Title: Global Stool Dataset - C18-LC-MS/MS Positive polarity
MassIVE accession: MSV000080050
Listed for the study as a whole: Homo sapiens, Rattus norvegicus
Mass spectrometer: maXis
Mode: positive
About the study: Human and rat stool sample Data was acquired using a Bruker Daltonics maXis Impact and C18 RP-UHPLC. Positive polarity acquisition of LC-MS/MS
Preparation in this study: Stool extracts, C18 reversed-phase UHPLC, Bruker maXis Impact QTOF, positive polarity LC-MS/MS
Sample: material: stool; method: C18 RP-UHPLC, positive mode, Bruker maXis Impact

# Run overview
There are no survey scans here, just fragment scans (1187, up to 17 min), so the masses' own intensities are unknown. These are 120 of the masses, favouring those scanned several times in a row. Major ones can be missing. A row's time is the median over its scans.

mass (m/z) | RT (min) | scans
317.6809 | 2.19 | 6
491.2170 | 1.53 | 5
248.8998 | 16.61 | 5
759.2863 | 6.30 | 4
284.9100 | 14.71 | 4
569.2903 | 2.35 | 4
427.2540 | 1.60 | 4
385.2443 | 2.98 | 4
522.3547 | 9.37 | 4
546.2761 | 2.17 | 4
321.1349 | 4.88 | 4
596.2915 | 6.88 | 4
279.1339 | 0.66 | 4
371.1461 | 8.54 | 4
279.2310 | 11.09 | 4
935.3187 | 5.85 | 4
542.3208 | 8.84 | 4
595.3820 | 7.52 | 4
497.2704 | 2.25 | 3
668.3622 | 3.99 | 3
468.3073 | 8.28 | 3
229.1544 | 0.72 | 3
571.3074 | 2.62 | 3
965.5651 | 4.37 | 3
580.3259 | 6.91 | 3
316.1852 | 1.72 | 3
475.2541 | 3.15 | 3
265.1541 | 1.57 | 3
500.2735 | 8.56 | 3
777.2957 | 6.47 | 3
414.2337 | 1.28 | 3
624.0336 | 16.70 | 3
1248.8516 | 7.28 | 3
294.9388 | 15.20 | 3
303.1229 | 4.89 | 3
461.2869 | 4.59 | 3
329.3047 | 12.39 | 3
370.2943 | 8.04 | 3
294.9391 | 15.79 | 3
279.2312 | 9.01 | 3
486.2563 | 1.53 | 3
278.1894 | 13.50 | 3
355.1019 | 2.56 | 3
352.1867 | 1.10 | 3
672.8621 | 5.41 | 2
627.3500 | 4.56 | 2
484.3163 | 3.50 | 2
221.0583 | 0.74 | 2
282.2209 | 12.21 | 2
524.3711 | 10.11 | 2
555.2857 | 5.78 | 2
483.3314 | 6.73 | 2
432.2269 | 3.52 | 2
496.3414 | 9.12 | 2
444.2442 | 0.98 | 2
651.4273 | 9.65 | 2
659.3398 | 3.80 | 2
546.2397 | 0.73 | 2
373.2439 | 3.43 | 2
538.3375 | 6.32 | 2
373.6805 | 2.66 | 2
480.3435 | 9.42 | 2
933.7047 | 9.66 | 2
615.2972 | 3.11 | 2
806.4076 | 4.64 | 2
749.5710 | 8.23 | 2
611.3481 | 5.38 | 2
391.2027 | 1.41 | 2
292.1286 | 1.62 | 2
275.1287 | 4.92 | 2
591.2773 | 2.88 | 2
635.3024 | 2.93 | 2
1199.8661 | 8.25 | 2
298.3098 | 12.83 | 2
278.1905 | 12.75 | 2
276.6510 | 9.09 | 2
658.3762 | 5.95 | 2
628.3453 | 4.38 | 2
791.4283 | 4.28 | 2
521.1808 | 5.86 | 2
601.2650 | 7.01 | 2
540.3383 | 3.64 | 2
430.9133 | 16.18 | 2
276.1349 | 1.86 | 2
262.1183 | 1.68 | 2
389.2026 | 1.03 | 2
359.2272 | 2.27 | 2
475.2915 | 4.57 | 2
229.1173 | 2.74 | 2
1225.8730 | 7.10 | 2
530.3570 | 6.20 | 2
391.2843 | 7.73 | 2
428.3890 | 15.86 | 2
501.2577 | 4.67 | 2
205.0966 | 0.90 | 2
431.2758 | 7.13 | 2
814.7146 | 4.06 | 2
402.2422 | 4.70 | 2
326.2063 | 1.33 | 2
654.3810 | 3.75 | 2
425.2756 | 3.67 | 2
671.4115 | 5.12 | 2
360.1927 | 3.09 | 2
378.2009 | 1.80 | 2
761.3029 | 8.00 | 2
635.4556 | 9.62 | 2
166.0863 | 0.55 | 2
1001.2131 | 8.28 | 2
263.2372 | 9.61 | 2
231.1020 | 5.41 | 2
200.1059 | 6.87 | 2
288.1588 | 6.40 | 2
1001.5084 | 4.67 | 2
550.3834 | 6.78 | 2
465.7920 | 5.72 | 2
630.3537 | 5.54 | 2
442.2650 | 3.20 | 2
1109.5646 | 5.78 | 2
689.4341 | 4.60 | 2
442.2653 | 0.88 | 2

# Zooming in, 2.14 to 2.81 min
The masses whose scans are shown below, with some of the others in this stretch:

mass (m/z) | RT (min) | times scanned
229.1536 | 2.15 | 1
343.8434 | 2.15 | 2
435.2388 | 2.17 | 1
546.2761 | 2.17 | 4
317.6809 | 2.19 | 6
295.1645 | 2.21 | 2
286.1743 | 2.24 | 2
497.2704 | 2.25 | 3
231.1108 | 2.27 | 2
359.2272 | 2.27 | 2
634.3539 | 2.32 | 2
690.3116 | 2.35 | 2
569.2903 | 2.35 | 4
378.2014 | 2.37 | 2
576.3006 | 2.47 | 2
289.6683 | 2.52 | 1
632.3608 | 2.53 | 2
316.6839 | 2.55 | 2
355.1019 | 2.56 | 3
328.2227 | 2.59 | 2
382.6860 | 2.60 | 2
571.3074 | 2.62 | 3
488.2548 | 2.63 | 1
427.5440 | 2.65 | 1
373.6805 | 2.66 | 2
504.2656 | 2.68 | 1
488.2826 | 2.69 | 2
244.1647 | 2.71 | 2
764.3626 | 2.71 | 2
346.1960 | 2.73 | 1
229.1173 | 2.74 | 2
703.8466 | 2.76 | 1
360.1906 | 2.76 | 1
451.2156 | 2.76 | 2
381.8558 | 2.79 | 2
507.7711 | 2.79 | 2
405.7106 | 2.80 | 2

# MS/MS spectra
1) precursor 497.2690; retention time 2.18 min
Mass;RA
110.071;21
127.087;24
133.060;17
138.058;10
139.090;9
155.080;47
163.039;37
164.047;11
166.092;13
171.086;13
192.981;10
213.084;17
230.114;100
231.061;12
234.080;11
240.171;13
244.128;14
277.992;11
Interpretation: Fragments with one fitting formula: 127.087 C6H11N2O+. No confident formula. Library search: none.

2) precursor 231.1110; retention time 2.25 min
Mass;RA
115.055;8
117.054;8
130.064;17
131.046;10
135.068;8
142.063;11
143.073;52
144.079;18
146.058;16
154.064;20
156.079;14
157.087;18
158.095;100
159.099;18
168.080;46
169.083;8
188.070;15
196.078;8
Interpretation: Level 3: C13H14N2O2 | [M+H]+ | Tetrahydroharman-3-carboxylic acid or isomer | CC1NC(C(=O)O)Cc2c1[nH]c1ccccc21. Belongs to Harmala alkaloids.
Peaks:
- 188.070 = C11H10NO2+ loss of C2H5N
- 168.080 = C12H10N+ loss of CH5NO2
- 158.095 = C11H12N+ loss of C2H3NO2
- 157.087 = C11H11N+•
- 154.064 = C11H8N+ loss of C2H7NO2
- 143.073 = C10H9N+•
- 130.064 = C9H8N+ loss of C4H7NO2

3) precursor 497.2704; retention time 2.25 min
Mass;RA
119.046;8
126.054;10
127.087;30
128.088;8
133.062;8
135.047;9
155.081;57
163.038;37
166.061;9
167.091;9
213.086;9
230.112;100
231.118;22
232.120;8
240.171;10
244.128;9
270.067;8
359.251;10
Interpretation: Tentative composition C22H37N6O7+. Estimated probability 0.59.
Possible structures for C22H36N6O7 [M+H]+ (probability):
- CCC(C)C(NC(=O)C1CCCN1C(=O)CN)C(=O)N1CCCC1C(=O)NC(CC(N)=O)C(=O)O: 0.34
- other: 0.66
Peaks:
- 244.128 = C10H18N3O4+
- 230.112 = C9H16N3O4+
- 213.086 = C9H13N2O4+
- 166.061 = C7H8N3O2+
- 155.081 = C7H11N2O2+
- 127.087 = C6H11N2O+
- 126.054 = C6H8NO2+

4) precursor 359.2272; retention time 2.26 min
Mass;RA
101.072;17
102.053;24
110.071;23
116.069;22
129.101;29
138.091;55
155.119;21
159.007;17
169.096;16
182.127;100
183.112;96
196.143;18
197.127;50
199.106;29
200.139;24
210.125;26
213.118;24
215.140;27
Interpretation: Fragments with one fitting formula: 110.071 C5H8N3+. Possible markers: 110.071 (histidine immonium). Candidate ion formulas, none certain: C16H31N4O5+ 0.49. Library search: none.

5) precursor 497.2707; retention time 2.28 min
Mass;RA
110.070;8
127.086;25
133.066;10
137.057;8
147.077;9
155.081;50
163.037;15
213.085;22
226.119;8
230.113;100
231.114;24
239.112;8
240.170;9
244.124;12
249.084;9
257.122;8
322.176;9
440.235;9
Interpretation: Tentative composition C22H37N6O7+. Estimated probability 0.59.
Possible structures for C22H36N6O7 [M+H]+ (probability):
- CCC(C)C(NC(=O)C1CCCN1C(=O)CN)C(=O)N1CCCC1C(=O)NC(CC(N)=O)C(=O)O: 0.37
- CCC(C)C(NC(=O)CNC(=O)C1CCCN1)C(=O)N1CCCC1C(=O)NC(CC(N)=O)C(=O)O (in silico): 0.03
- other: 0.60
Peaks:
- 440.235 = C21H34N3O7+ loss of CH3N3
- 322.176 = C16H24N3O4+ loss of C6H13N3O3
- 257.122 = C10H17N4O4+
- 244.124 = C5H18N5O6+
- 240.170 = C12H22N3O2+
- 230.113 = C9H16N3O4+
- 226.119 = C10H16N3O3+
- 163.037 = C7H5N3O2+•
- 155.081 = C7H11N2O2+
- 147.077 = C5H11N2O3+
- 127.086 = C6H11N2O+

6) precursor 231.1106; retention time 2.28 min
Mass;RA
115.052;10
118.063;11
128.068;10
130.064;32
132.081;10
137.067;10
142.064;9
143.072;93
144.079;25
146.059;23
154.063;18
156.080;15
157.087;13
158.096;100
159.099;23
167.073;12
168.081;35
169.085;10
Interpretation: Likely Tetrahydroharman-3-carboxylic acid, CC1NC(C(=O)O)Cc2c1[nH]c1ccccc21 (C13H14N2O2, [M+H]+). Estimated probability 0.71. Class: Harmala alkaloids.
Possible structures for C13H14N2O2 [M+H]+ (probability):
- Tetrahydroharman-3-carboxylic acid, CC1NC(C(=O)O)Cc2c1[nH]c1ccccc21: 0.71
- CC1c2c([nH]c3ccccc23)CNC1C(=O)O: 0.04
- other: 0.25
Peaks:
- 168.081 = C12H10N+ loss of CH5NO2
- 167.073 = C12H9N+•
- 158.096 = C11H12N+ loss of C2H3NO2
- 157.087 = C11H11N+•
- 156.080 = C11H10N+ loss of C2H5NO2
- 146.059 = C9H8NO+ loss of C4H7NO
- 144.079 = C10H10N+ loss of C3H5NO2
- 143.072 = C10H9N+•
- 142.064 = C10H8N+ loss of C3H7NO2
- 132.081 = C9H10N+ loss of C4H5NO2
- 130.064 = C9H8N+ indolylmethyl (quinolinium)

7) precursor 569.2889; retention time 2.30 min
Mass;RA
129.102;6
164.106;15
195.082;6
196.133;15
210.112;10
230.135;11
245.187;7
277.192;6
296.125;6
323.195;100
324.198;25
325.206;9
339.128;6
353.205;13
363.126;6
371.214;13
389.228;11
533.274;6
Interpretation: Mass differences fit C6H12O6 to 389.228. Fragments with one fitting formula: 129.102 C6H13N2O+. No confident formula. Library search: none.

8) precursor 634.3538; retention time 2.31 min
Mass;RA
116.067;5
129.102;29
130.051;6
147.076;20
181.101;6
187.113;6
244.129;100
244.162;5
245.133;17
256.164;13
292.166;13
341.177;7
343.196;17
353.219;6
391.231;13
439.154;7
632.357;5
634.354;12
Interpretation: Likely formula C30H47N7O8 ([M+H]+, ion C30H48N7O8+). Estimated probability 0.93. Class: Carboxylic acids and derivatives.
Possible structures for C30H47N7O8 [M+H]+ (probability):
- CC(C)C(NC(=O)C(CCCCN)NC(=O)C(N)Cc1ccc(O)cc1)C(=O)N1CCCC1C(=O)NC(CCC(N)=O)C(=O)O (in silico): 0.21
- CC(C)C(NC(=O)C(Cc1ccc(O)cc1)NC(=O)C(N)CCCCN)C(=O)N1CCCC1C(=O)NC(CCC(N)=O)C(=O)O (in silico): 0.04
- other: 0.75
Peaks:
- 634.354 = C30H48N7O8+ (precursor)
- 439.154 = C17H23N6O8+ loss of C13H25N
- 353.219 = C17H29N4O4+
- 343.196 = C15H27N4O5+
- 292.166 = C15H22N3O3+
- 256.164 = C12H22N3O3+
- 187.113 = C13H15O+
- 181.101 = C14H13+
- 147.076 = C5H11N2O3+
- 129.102 = C6H13N2O+

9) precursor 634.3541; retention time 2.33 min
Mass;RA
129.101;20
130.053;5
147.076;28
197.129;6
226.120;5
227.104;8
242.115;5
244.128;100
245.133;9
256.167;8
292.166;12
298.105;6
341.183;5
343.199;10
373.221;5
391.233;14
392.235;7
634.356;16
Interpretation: Likely formula C30H47N7O8 ([M+H]+, ion C30H48N7O8+). Estimated probability 0.94. Class: Carboxylic acids and derivatives.
Possible structures for C30H47N7O8 [M+H]+ (probability):
- CC(C)C(NC(=O)C(CCCCN)NC(=O)C(N)Cc1ccc(O)cc1)C(=O)N1CCCC1C(=O)NC(CCC(N)=O)C(=O)O (in silico): 0.21
- CC(C)C(NC(=O)C(Cc1ccc(O)cc1)NC(=O)C(N)CCCCN)C(=O)N1CCCC1C(=O)NC(CCC(N)=O)C(=O)O (in silico): 0.04
- other: 0.75
Peaks:
- 634.356 = C30H48N7O8+ (precursor)
- 292.166 = C15H22N3O3+
- 244.128 = C10H18N3O4+
- 227.104 = C11H11N6+
- 197.129 = C10H17N2O2+
- 147.076 = C5H11N2O3+
- 129.101 = C6H13N2O+

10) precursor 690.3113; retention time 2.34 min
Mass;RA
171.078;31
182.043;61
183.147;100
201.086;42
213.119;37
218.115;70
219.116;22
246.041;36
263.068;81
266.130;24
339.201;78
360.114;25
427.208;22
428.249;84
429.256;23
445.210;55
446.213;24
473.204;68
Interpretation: Likely formula C28H47N7O11S ([M+H]+, ion C28H48N7O11S+). Estimated probability 0.88. Class: Polypeptides. This scan alone may not settle the call.
Peaks:
- 213.119 = C5H17N4O5+
- 201.086 = C8H13N2O4+
- 182.043 = C6H6N4O3+•
- 171.078 = C10H9N3+•

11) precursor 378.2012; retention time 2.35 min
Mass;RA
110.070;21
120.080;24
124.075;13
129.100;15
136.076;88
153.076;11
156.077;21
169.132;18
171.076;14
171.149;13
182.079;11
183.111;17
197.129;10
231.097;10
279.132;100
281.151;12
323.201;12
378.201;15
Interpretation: Fragments with one fitting formula: 171.076 C7H11N2O3+, 136.076 C8H10NO+, 120.080 C8H10N+. Possible markers: 136.076 (tyrosine immonium), 120.080 (phenylalanine immonium). No confident formula. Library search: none.

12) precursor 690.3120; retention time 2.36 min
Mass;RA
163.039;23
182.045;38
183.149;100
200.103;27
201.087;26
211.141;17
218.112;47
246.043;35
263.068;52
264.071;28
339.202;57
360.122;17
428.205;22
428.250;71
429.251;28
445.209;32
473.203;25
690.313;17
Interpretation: Likely formula C28H47N7O11S ([M+H]+, ion C28H48N7O11S+). Estimated probability 0.90. Class: Polypeptides.
Peaks:
- 690.313 = C28H48N7O11S+ (precursor)
- 211.141 = C9H17N5O+•
- 200.103 = C8H14N3O3+
- 183.149 = C10H19N2O+

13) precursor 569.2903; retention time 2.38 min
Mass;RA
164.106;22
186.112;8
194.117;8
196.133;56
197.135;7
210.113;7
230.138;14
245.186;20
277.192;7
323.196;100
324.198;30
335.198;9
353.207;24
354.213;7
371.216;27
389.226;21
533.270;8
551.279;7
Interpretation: Mass differences fit C6H12O6 to 389.226, C12H20O10 to 245.186. Candidate ion formulas, none certain: C28H45N2O8S+ 0.12. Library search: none.

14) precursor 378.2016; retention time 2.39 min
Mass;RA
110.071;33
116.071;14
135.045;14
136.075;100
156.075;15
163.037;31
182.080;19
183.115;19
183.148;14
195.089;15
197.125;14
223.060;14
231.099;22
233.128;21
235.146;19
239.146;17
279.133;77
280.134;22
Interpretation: Tentative composition C19H28N3O5+. Estimated probability 0.56.
Possible structures for C19H27N3O5 [M+H]+ (probability):
- Val-Tyr-Pro, CC(C)C(N)C(=O)NC(Cc1ccc(O)cc1)C(=O)N1CCCC1C(=O)O: 0.40
- other: 0.60
Peaks:
- 279.133 = C14H19N2O4+ loss of C5H9NO
- 235.146 = C18H19+
- 233.128 = C13H17N2O2+ loss of C6H11NO3
- 231.099 = C12H13N3O2+•
- 223.060 = C11H11O5+ loss of C8H17N3
- 195.089 = C10H13NO3+•
- 183.148 = C10H19N2O+ loss of C9H9NO4
- 183.115 = C14H15+ loss of C5H13N3O5
- 182.080 = C9H12NO3+ loss of C10H16N2O2
- 163.037 = C7H5N3O2+•
- 136.075 = C8H10NO+
- 135.045 = C8H7O2+
- 116.071 = C5H10NO2+
- 110.071 = C5H8N3+

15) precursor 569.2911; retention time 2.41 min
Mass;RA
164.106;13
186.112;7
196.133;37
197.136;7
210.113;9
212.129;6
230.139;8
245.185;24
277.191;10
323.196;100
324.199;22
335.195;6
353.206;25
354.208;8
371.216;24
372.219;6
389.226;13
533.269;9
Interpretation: Mass differences fit C6H12O6 to 389.226, C12H20O10 to 245.185. No confident formula. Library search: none.

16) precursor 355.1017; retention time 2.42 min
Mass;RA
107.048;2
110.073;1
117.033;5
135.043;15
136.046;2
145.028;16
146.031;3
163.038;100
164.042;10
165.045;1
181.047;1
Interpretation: Neutral formula C16H18O9 ([M+H]+); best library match Chlorogenic Acid, SMILES O=C(C=Cc1ccc(O)c(O)c1)OC1CC(O)(C(=O)O)CC(O)C1O. Alternative with the same formula: Cryptochlorogenic acid (O=C(C=Cc1ccc(O)c(O)c1)OC1C(O)CC(O)(C(=O)O)CC1O). (Organic oxygen compounds / Organooxygen compounds).
Peaks:
- 163.038 = C9H7O3+ loss of C7H12O6
- 145.028 = C9H5O2+
- 135.043 = C8H7O2+
- 117.033 = C8H5O+

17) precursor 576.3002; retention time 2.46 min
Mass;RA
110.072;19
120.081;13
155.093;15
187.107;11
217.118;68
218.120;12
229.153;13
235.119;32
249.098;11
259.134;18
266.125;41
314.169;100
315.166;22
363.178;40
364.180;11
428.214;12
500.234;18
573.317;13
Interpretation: Fragments with one fitting formula: 120.081 C8H10N+. No confident formula. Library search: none.

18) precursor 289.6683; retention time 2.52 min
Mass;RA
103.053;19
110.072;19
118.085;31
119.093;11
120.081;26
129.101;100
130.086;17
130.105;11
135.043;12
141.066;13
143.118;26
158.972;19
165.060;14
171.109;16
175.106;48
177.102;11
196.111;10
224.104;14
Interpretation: No confident formula. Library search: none.

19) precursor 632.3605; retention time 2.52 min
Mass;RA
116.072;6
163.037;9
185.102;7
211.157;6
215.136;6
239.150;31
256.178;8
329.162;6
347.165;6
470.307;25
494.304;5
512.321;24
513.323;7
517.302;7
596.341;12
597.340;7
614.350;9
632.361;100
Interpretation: Mass differences fit H2O to 614.350, 2 H2O to 596.341, C6H10O5 to 470.307. No confident formula. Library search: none.

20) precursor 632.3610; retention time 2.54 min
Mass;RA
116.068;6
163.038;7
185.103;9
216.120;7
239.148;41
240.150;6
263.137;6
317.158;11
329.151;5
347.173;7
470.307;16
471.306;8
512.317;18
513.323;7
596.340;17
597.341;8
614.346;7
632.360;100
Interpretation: Mass differences fit 2 H2O to 596.340, C6H10O5 to 470.307. No confident formula. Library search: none.

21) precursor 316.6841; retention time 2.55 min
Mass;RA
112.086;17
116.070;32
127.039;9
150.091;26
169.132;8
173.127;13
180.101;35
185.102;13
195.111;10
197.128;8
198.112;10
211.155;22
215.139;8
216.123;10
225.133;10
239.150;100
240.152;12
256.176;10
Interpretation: Fragments with one fitting formula: 116.070 C5H10NO2+. No confident formula. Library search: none.

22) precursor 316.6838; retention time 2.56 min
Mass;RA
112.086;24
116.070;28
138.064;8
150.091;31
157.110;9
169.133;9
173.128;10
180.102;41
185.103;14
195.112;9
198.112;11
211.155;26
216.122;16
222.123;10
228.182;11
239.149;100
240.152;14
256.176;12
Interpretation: Fragments with one fitting formula: 116.070 C5H10NO2+, 112.086 C5H10N3+. No confident formula. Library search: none.

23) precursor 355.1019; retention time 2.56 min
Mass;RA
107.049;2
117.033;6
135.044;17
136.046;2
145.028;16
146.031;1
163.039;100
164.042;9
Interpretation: Level 2: Chlorogenic Acid | C16H18O9 | [M+H]+ | O=C(C=Cc1ccc(O)c(O)c1)OC1CC(O)(C(=O)O)CC(O)C1O The spectrum does not separate it from Cryptochlorogenic acid (O=C(C=Cc1ccc(O)c(O)c1)OC1C(O)CC(O)(C(=O)O)CC1O). Compound class: Organooxygen compounds.
Peaks:
- 163.039 = C9H7O3+ loss of C7H12O6
- 145.028 = C9H5O2+
- 135.044 = C8H7O2+
- 117.033 = C8H5O+

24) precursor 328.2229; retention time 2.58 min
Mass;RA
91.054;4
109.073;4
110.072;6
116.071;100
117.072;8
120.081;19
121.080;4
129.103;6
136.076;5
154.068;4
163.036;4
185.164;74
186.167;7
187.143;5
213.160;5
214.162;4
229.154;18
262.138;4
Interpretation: Likely formula C16H29N3O4 ([M+H]+, ion C16H30N3O4+). Estimated probability 0.95. Class: Carboxylic acids and derivatives.
Possible structures for C16H29N3O4 [M+H]+ (probability):
- Val-Leu-Pro, CC(C)CC(NC(=O)C(N)C(C)C)C(=O)N1CCCC1C(=O)O: 0.11
- Val-Ile-Pro, CCC(C)C(NC(=O)C(N)C(C)C)C(=O)N1CCCC1C(=O)O: 0.10
- Ile-Val-Pro, CCC(C)C(N)C(=O)NC(C(=O)N1CCCC1C(=O)O)C(C)C: 0.05
- other: 0.74
Peaks:
- 229.154 = C11H21N2O3+ loss of C5H9NO
- 213.160 = C11H21N2O2+ loss of C5H9NO2
- 187.143 = C9H19N2O2+ loss of C7H11NO2
- 185.164 = C10H21N2O+ loss of C6H9NO3
- 136.076 = C8H10NO+ loss of C8H20N2O3
- 129.103 = C6H13N2O+ loss of C10H17NO3
- 120.081 = C8H10N+
- 116.071 = C5H10NO2+
- 110.072 = C5H8N3+
- 91.054 = C7H7+

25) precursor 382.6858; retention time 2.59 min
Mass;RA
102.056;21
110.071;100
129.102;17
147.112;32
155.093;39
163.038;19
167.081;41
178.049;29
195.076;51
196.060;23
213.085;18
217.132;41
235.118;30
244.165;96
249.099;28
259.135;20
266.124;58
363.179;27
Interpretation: Fragments with one fitting formula: 102.056 C4H8NO2+. No confident formula. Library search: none.

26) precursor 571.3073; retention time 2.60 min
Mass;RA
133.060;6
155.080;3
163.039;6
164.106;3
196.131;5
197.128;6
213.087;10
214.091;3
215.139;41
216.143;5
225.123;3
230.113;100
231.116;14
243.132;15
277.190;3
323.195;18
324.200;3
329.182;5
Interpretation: Likely formula C25H42N6O9 ([M+H]+, ion C25H43N6O9+). Estimated probability 0.96. Class: Polypeptides.
Possible structures for C25H42N6O9 [M+H]+ (probability):
- CCC(C)C(NC(=O)C(N)CCC(=O)O)C(=O)NC(C(=O)N1CCCC1C(=O)NC(CC(N)=O)C(=O)O)C(C)C: 0.49
- other: 0.51
Peaks:
- 323.195 = C17H27N2O4+
- 230.113 = C9H16N3O4+
- 215.139 = C10H19N2O3+
- 197.128 = C10H17N2O2+
- 163.039 = C9H7O3+
- 133.060 = C4H9N2O3+

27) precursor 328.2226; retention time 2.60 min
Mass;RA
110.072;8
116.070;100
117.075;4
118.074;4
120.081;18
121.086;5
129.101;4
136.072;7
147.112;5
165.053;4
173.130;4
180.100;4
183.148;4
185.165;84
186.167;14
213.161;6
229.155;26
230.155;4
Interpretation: Likely formula C16H29N3O4 ([M+H]+, ion C16H30N3O4+). Estimated probability 0.96. Class: Carboxylic acids and derivatives.
Possible structures for C16H29N3O4 [M+H]+ (probability):
- Val-Leu-Pro, CC(C)CC(NC(=O)C(N)C(C)C)C(=O)N1CCCC1C(=O)O: 0.11
- Val-Ile-Pro, CCC(C)C(NC(=O)C(N)C(C)C)C(=O)N1CCCC1C(=O)O: 0.10
- Ile-Val-Pro, CCC(C)C(N)C(=O)NC(C(=O)N1CCCC1C(=O)O)C(C)C: 0.05
- other: 0.74
Peaks:
- 230.155 = C15H20NO+
- 229.155 = C11H21N2O3+ loss of C5H9NO
- 213.161 = C11H21N2O2+ loss of C5H9NO2
- 185.165 = C10H21N2O+ loss of C6H9NO3
- 147.112 = C6H15N2O2+ loss of C10H15NO2
- 120.081 = C8H10N+
- 116.070 = C5H10NO2+
- 110.072 = C5H8N3+

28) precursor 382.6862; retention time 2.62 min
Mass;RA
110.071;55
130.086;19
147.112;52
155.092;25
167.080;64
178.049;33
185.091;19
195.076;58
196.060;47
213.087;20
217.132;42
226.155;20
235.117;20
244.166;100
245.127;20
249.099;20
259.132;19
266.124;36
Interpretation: Fragments with one fitting formula: 147.112 C6H15N2O2+, 130.086 C6H12NO2+. No confident formula. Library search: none.

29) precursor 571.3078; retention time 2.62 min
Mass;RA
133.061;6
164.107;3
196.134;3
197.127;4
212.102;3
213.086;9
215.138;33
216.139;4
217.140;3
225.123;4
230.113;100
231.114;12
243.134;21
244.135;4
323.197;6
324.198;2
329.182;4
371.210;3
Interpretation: Likely formula C25H42N6O9 ([M+H]+, ion C25H43N6O9+). Estimated probability 0.98. Class: Polypeptides.
Possible structures for C25H42N6O9 [M+H]+ (probability):
- CCC(C)C(NC(=O)C(N)CCC(=O)O)C(=O)NC(C(=O)N1CCCC1C(=O)NC(CC(N)=O)C(=O)O)C(C)C: 0.49
- other: 0.51
Peaks:
- 323.197 = C17H27N2O4+
- 230.113 = C9H16N3O4+
- 215.138 = C10H19N2O3+
- 213.086 = C9H13N2O4+
- 197.127 = C10H17N2O2+
- 133.061 = C4H9N2O3+

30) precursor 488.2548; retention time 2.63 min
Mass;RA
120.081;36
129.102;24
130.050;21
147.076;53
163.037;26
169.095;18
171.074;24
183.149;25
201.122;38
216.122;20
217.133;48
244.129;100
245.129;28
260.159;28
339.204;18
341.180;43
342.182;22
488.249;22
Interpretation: Fragments with one fitting formula: 130.050 C5H8NO3+, 120.081 C8H10N+. Possible markers: 120.081 (phenylalanine immonium). No confident formula. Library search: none.

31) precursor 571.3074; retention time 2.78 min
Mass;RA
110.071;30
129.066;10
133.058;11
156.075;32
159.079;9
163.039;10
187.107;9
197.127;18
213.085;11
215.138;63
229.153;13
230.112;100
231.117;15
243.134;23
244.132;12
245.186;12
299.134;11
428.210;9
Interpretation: Tentatively CCC(C)C(NC(=O)C(N)CCC(=O)O)C(=O)NC(C(=O)N1CCCC1C(=O)NC(CC(N)=O)C(=O)O)C(C)C or a related isomer (C25H42N6O9, [M+H]+). This scan alone may not settle the call. Estimated probability 0.51.
Possible structures for C25H42N6O9 [M+H]+ (probability):
- CCC(C)C(NC(=O)C(N)CCC(=O)O)C(=O)NC(C(=O)N1CCCC1C(=O)NC(CC(N)=O)C(=O)O)C(C)C: 0.35
- other: 0.65
Peaks:
- 428.210 = C18H30N5O7+ loss of C7H13NO2
- 245.186 = C12H25N2O3+
- 244.132 = C15H18NO2+
- 230.112 = C9H16N3O4+
- 229.153 = C11H21N2O3+
- 215.138 = C10H19N2O3+
- 197.127 = C10H17N2O2+
- 187.107 = C8H15N2O3+
- 163.039 = C9H7O3+
- 129.066 = C5H9N2O2+
- 110.071 = C5H8N3+

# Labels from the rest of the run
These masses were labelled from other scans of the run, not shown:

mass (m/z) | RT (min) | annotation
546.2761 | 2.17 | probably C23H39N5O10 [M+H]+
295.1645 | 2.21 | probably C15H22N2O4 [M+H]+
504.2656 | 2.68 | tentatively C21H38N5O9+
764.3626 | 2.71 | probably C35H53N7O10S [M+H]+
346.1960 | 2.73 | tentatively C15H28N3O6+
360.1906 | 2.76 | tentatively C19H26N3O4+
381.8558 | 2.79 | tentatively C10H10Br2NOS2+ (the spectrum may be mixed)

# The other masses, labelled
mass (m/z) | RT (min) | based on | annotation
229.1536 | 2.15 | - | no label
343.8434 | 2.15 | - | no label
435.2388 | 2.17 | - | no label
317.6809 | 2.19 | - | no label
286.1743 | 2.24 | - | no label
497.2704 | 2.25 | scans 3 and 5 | tentatively C22H37N6O7+
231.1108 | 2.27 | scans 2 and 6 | likely Tetrahydroharman-3-carboxylic acid, C13H14N2O2 [M+H]+
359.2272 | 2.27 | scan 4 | no label
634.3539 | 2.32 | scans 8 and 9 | probably C30H47N7O8 [M+H]+
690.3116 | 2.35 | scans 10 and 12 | probably C28H47N7O11S [M+H]+
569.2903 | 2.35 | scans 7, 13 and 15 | no label
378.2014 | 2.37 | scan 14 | tentatively C19H28N3O5+
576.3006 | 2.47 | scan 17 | no label
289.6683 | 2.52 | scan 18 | no label
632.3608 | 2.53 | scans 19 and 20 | no label
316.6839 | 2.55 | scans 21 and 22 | no label
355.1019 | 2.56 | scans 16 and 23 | putatively Chlorogenic Acid or an isomer, C16H18O9 [M+H]+
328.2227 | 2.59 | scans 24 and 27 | probably C16H29N3O4 [M+H]+
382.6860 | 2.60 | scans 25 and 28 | no label
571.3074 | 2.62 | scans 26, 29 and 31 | tentatively CCC(C)C(NC(=O)C(N)CCC(=O)O)C(=O)NC(C(=O)N1CCCC1C(=O)NC(CC(N)=O)C(=O)O)C(C)C or an isomer, C25H42N6O9 [M+H]+
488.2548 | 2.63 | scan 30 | no label
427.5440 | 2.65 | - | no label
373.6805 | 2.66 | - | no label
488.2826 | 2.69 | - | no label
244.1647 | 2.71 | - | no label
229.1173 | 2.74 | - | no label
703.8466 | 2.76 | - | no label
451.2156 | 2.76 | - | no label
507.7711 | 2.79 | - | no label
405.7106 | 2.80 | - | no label